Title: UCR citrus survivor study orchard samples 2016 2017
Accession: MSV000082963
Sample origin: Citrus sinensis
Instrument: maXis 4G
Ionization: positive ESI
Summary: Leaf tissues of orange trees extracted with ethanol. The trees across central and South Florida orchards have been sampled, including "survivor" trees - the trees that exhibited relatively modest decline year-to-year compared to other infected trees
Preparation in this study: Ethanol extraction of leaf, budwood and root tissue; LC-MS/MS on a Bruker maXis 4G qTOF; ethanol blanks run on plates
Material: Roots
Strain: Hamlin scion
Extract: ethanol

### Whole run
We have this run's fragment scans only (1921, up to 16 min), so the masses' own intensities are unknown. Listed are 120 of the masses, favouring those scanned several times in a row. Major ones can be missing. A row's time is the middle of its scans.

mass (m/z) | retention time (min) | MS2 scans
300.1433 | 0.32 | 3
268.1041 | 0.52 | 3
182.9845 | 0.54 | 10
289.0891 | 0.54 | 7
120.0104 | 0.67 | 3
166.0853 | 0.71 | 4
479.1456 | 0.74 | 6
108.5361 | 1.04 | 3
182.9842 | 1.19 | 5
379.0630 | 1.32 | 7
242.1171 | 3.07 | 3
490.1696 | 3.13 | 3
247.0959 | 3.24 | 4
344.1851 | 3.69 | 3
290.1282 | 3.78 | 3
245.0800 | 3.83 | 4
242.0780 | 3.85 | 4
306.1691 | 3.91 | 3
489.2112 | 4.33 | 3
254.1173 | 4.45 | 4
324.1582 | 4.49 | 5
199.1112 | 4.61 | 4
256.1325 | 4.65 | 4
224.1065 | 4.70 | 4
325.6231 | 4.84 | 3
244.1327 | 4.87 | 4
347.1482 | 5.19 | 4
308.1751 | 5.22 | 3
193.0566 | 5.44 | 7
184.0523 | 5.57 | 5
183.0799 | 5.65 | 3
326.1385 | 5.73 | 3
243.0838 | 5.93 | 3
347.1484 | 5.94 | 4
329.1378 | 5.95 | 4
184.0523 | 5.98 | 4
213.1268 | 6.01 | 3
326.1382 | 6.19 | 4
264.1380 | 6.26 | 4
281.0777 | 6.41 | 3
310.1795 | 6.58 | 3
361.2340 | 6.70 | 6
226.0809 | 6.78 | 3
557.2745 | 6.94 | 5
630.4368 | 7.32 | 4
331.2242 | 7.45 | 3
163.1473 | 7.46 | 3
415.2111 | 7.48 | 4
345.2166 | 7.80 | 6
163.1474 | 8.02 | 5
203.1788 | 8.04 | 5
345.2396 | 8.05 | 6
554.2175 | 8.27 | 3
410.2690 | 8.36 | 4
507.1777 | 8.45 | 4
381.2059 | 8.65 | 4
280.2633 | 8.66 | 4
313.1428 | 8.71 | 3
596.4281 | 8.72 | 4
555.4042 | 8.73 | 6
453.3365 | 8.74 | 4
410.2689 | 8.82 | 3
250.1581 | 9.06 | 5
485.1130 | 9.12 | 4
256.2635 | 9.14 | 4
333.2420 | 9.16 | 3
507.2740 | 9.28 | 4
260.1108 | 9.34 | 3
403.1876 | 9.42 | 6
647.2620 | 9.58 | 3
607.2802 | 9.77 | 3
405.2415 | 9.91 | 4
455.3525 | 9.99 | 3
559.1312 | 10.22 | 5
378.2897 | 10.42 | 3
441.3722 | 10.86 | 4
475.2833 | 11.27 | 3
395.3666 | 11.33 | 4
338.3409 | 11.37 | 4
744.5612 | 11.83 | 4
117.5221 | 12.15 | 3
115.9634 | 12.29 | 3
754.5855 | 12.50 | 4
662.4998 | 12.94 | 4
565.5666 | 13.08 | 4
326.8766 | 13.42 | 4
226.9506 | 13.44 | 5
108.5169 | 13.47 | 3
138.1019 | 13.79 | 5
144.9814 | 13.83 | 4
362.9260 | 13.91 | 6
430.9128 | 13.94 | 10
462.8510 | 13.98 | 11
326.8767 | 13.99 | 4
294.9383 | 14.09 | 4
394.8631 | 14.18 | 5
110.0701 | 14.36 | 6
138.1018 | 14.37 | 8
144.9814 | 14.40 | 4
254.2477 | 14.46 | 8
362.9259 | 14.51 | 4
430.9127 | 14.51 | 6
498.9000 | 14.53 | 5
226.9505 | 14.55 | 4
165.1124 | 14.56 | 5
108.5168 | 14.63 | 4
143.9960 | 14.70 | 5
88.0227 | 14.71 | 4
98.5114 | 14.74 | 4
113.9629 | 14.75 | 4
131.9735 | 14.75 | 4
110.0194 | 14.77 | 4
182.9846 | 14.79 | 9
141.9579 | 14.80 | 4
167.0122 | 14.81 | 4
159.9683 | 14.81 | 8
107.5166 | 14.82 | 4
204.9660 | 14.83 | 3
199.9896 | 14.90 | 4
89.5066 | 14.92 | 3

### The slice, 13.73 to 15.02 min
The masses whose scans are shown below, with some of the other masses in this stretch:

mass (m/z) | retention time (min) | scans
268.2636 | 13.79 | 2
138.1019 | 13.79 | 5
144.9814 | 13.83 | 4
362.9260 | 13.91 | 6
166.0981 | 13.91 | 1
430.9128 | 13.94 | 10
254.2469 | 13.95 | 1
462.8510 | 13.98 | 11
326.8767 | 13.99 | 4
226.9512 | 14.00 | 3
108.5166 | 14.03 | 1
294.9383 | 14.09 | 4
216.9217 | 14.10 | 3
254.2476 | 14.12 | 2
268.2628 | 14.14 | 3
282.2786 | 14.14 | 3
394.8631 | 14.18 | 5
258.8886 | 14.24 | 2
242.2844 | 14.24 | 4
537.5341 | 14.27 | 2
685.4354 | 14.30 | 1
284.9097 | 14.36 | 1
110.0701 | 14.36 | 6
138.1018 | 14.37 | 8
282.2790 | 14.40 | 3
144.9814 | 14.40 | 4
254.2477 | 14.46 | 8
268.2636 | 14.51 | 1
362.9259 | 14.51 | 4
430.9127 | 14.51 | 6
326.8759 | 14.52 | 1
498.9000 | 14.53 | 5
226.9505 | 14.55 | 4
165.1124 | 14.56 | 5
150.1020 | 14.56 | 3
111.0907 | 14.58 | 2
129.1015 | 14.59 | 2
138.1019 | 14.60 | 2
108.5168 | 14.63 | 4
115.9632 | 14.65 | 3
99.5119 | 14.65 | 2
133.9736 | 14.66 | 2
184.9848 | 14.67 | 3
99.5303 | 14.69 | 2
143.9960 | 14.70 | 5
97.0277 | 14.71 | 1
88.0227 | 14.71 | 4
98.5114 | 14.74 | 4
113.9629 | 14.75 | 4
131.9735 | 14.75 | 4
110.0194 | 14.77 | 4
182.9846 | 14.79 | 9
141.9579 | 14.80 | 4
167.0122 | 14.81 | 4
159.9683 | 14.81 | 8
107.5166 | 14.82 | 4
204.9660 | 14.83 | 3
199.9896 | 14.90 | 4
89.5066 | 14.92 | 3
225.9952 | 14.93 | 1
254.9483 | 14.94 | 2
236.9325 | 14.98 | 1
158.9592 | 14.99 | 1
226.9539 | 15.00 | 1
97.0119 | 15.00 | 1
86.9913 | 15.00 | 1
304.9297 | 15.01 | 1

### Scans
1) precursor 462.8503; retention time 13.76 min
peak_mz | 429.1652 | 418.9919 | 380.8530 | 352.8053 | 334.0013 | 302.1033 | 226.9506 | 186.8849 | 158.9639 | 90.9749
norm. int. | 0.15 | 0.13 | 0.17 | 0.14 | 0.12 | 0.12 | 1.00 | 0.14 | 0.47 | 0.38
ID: Tentative composition C17H7BrCl2KO4+. This scan alone may not settle the call. Some main peaks are unassigned, so the spectrum may be mixed.

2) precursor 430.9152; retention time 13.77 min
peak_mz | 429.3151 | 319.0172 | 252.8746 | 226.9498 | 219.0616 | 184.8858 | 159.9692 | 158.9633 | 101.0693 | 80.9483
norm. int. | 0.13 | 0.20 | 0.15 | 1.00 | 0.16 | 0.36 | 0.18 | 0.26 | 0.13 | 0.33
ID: Reads as salt cluster ion. This scan alone may not settle the call.

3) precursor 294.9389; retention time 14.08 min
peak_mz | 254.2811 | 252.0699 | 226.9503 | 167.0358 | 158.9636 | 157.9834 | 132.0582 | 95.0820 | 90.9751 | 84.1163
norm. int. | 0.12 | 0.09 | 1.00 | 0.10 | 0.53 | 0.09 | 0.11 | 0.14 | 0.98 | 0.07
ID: Reads as salt cluster ion.

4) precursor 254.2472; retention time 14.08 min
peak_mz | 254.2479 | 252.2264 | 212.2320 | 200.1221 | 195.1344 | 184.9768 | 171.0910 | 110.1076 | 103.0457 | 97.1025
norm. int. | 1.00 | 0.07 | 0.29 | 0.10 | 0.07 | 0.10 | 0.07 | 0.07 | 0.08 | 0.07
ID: The ion is C16H32NO+. This scan alone may not settle the call.

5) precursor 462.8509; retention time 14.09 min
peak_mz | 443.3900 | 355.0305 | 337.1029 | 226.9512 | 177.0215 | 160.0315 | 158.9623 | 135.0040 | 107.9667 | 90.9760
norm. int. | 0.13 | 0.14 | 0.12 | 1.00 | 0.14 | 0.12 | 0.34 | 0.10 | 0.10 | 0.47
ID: Reads as inorganic or metal-containing ion. This scan alone may not settle the call.

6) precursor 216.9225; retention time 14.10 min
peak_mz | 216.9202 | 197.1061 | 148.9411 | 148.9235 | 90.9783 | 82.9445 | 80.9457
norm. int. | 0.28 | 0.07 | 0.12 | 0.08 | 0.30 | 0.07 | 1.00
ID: Reads as salt cluster ion (C2O2ClF3Na3+).

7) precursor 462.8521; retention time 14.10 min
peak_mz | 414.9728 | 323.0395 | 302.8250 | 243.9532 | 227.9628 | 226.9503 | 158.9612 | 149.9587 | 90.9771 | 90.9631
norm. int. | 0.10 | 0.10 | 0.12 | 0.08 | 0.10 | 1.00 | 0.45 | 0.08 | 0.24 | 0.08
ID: Reads as inorganic or metal-containing ion. This scan alone may not settle the call.

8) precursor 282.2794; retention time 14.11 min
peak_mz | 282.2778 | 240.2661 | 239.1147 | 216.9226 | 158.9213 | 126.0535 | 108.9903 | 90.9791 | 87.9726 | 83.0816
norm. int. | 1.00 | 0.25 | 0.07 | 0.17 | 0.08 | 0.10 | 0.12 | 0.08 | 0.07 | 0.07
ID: Tentative composition C18H36NO+.

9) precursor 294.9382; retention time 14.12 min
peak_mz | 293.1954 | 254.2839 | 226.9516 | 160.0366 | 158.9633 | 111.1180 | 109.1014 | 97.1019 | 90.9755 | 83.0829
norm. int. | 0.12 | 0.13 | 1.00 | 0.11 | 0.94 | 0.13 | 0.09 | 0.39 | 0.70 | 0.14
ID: Reads as salt cluster ion.

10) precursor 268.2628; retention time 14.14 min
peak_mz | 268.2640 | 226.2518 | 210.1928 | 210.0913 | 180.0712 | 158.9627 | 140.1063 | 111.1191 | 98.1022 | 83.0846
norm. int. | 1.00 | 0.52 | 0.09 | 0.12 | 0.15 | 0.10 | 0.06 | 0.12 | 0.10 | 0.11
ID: Tentative composition C17H34NO+.

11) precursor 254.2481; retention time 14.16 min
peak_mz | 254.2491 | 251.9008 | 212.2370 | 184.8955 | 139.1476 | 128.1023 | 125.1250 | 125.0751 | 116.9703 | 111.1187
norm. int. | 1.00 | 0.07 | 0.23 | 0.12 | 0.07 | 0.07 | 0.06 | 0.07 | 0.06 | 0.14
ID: Tentative composition C16H32NO+.

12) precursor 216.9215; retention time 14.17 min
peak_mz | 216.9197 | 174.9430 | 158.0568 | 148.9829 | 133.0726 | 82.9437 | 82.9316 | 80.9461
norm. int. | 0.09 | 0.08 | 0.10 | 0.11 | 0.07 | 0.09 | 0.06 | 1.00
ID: Reads as salt cluster ion (C2O2ClF3Na3+). This scan alone may not settle the call.

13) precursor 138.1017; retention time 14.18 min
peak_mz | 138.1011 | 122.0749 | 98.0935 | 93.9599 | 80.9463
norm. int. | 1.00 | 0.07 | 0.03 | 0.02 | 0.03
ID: The ion is C7H12N3+. This scan alone may not settle the call.

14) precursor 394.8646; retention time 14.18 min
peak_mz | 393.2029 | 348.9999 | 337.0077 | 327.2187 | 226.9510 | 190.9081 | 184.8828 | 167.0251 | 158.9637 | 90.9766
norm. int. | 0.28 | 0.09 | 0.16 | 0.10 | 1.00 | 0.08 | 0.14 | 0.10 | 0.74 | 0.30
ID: Reads as inorganic or metal-containing ion.

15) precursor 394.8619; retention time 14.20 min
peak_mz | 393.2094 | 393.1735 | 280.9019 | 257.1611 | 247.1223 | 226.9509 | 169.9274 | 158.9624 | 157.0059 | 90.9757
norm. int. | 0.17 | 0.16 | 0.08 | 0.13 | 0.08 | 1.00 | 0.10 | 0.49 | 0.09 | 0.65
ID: Reads as inorganic or metal-containing ion.

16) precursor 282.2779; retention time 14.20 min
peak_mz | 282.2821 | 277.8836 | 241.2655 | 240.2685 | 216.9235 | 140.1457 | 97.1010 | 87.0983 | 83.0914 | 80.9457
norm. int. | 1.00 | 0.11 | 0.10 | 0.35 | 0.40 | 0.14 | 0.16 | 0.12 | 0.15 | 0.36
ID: Losses from the precursor: C2H2O to 240.2685. By mass alone: 97.1010 C7H13+. No formula scored well. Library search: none.

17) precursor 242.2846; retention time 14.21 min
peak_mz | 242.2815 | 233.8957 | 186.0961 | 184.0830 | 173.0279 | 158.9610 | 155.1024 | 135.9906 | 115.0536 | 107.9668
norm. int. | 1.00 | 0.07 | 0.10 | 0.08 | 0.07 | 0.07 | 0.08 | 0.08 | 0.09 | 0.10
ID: Tentative composition C16H36N+.

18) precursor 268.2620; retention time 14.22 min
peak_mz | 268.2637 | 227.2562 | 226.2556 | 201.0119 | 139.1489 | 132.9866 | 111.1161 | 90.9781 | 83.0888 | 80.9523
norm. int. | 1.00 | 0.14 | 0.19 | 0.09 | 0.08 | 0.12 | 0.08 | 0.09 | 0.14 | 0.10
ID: The ion is C17H34NO+. This scan alone may not settle the call.

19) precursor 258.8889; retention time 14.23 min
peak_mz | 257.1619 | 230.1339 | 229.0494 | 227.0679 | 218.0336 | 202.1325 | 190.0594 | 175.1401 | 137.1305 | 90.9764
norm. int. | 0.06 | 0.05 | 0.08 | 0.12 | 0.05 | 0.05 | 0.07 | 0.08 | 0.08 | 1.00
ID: Reads as salt cluster ion (CH5O4Cl2Na3K+). This scan alone may not settle the call.

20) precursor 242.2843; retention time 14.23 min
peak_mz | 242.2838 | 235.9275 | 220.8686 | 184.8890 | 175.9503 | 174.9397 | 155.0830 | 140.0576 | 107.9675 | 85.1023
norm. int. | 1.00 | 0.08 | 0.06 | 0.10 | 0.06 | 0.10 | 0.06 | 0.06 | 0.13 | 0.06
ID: Tentative composition C16H36N+.

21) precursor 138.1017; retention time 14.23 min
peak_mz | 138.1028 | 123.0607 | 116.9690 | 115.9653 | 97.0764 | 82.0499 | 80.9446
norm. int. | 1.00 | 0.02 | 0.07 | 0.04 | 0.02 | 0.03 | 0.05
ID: Tentative composition C7H12N3+. This scan alone may not settle the call.

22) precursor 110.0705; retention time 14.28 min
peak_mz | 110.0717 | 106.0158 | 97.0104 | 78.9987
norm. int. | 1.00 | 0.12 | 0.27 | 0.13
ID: C5H8N3+; most likely C5H7N3 as [M+H]+. No structure assigned.

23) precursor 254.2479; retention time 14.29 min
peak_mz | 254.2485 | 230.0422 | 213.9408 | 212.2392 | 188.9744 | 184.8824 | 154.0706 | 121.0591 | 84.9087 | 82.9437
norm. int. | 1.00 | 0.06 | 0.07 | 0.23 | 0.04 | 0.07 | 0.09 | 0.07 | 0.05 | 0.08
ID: Tentative composition C16H32NO+.

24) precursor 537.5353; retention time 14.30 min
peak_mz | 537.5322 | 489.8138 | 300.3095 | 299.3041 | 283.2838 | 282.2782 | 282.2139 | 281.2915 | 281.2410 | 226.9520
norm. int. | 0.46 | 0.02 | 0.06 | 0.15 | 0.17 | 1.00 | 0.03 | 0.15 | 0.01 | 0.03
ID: [M+H]+ of C34H68N2O2; a weak lead is N-[2-(hexadecanoylamino)ethyl]hexadecanamide, CCCCCCCCCCCCCCCC(=O)NCCNC(=O)CCCCCCCCCCCCCCC or something close to it. Class: Fatty Acyls. This scan alone may not settle the call.
Peaks:
537.5322 = C34H69N2O2+ precursor
299.3041 = C18H39N2O+
282.2782 = C18H36NO+

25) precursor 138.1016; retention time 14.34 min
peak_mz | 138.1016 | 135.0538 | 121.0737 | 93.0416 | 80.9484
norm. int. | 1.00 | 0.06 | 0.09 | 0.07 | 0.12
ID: The ion is C7H12N3+. This scan alone may not settle the call.

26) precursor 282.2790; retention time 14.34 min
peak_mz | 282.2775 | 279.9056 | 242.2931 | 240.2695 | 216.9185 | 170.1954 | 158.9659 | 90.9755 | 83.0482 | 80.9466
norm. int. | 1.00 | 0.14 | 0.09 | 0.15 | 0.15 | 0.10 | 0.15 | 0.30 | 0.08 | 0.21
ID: Tentative composition C18H36NO+.

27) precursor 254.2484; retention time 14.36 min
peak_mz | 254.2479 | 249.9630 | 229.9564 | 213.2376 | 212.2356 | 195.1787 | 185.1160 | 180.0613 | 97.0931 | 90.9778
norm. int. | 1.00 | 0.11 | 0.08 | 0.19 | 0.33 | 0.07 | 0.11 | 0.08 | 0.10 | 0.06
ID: The ion is C16H32NO+. This scan alone may not settle the call.

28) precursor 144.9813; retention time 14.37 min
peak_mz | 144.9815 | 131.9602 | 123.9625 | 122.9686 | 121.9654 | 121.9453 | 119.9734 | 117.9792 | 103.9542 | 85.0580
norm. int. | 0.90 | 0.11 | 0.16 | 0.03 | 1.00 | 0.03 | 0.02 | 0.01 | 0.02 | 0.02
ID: Reads as inorganic or metal-containing ion.

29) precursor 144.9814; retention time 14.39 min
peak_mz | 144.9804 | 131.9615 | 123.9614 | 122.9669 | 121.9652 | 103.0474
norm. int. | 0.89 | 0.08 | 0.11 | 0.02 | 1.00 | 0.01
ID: Reads as inorganic or metal-containing ion.

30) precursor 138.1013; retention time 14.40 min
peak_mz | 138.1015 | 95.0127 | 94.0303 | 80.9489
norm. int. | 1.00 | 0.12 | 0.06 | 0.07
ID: Tentative composition C7H12N3+. This scan alone may not settle the call.

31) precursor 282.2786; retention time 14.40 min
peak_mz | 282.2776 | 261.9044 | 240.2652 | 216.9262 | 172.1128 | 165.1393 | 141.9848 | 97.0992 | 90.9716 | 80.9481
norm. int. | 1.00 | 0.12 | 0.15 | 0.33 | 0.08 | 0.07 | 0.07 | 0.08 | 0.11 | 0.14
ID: The ion is C18H36NO+. This scan alone may not settle the call.

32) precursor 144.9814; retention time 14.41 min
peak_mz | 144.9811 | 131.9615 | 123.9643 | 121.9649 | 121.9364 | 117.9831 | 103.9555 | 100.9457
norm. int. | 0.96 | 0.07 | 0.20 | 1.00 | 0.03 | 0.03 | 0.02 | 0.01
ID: Reads as inorganic or metal-containing ion.

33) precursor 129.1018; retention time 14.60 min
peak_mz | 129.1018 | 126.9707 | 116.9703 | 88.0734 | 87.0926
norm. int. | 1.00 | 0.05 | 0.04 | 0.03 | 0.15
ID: C6H13N2O+; most likely C6H12N2O as [M+H]+. No structure assigned.
Peaks:
129.1018 = C6H13N2O+ precursor
87.0926 = C4H11N2+ loss of C2H2O
Ranked candidates for C6H12N2O [M+H]+:
1-Acetylpiperazine, CC(=O)N1CCNCC1: 18%
N-[2-(aziridin-1-yl)ethyl]acetamide, CC(=O)NCCN1CC1: 5%
other: 77%

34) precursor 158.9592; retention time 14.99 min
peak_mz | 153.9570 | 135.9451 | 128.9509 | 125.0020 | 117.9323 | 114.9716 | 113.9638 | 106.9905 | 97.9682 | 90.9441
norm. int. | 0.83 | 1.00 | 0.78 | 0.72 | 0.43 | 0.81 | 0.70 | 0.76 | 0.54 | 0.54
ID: Reads as inorganic or metal-containing ion.

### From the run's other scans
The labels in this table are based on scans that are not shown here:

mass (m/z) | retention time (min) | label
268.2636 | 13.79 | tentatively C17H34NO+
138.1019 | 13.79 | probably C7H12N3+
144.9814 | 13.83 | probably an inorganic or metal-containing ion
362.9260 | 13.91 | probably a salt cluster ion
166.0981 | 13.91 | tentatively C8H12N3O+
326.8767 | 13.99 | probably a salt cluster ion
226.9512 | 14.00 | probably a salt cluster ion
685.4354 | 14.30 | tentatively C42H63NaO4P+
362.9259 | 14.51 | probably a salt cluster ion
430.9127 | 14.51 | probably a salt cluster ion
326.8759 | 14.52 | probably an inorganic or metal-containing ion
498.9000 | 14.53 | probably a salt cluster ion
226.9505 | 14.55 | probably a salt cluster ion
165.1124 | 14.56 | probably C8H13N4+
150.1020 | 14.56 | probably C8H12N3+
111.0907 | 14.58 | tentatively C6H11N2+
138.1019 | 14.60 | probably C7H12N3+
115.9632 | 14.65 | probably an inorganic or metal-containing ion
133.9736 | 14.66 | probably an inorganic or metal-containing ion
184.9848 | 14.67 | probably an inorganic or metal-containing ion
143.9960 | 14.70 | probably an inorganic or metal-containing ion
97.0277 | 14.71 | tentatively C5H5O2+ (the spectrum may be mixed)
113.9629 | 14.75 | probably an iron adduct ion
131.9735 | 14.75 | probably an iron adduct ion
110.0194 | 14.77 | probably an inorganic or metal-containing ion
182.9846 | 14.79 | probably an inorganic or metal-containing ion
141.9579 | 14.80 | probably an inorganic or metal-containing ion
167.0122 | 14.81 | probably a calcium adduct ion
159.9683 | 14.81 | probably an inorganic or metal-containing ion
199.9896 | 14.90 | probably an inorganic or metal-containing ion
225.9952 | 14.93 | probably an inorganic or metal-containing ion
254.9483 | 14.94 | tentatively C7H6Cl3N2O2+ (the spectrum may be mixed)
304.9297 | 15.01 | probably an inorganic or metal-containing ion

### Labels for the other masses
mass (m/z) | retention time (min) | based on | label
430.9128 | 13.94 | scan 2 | probably a salt cluster ion
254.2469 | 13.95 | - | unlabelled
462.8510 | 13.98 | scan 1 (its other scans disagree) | tentatively C17H7BrCl2KO4+ (the spectrum may be mixed)
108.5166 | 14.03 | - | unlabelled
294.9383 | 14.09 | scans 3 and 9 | probably a salt cluster ion
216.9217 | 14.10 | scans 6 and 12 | probably a salt cluster ion
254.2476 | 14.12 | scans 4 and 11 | probably C16H32NO+
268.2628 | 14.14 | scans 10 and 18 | tentatively C17H34NO+
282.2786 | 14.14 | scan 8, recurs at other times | tentatively C18H36NO+ (perhaps background, or a peak's tail)
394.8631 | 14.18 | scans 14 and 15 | probably an inorganic or metal-containing ion
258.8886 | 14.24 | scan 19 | probably a salt cluster ion
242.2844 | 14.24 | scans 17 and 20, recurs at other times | tentatively C16H36N+ (perhaps background, or a peak's tail)
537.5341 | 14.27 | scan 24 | tentatively N-[2-(hexadecanoylamino)ethyl]hexadecanamide or an isomer, C34H68N2O2 [M+H]+, usually a lab contaminant
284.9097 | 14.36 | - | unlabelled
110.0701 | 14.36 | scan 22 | probably C5H7N3 [M+H]+
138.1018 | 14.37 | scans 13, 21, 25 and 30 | probably C7H12N3+
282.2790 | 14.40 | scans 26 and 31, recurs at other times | tentatively C18H36NO+ (perhaps background, or a peak's tail)
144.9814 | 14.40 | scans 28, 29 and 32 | probably an inorganic or metal-containing ion
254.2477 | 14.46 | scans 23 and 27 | tentatively C16H32NO+
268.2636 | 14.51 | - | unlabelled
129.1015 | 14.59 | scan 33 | probably C6H12N2O [M+H]+
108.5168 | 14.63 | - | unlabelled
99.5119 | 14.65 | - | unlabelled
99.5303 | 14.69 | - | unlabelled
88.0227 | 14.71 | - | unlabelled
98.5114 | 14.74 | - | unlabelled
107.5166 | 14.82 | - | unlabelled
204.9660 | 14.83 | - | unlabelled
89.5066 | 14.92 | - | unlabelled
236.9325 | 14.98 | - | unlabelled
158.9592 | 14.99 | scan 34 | probably an inorganic or metal-containing ion
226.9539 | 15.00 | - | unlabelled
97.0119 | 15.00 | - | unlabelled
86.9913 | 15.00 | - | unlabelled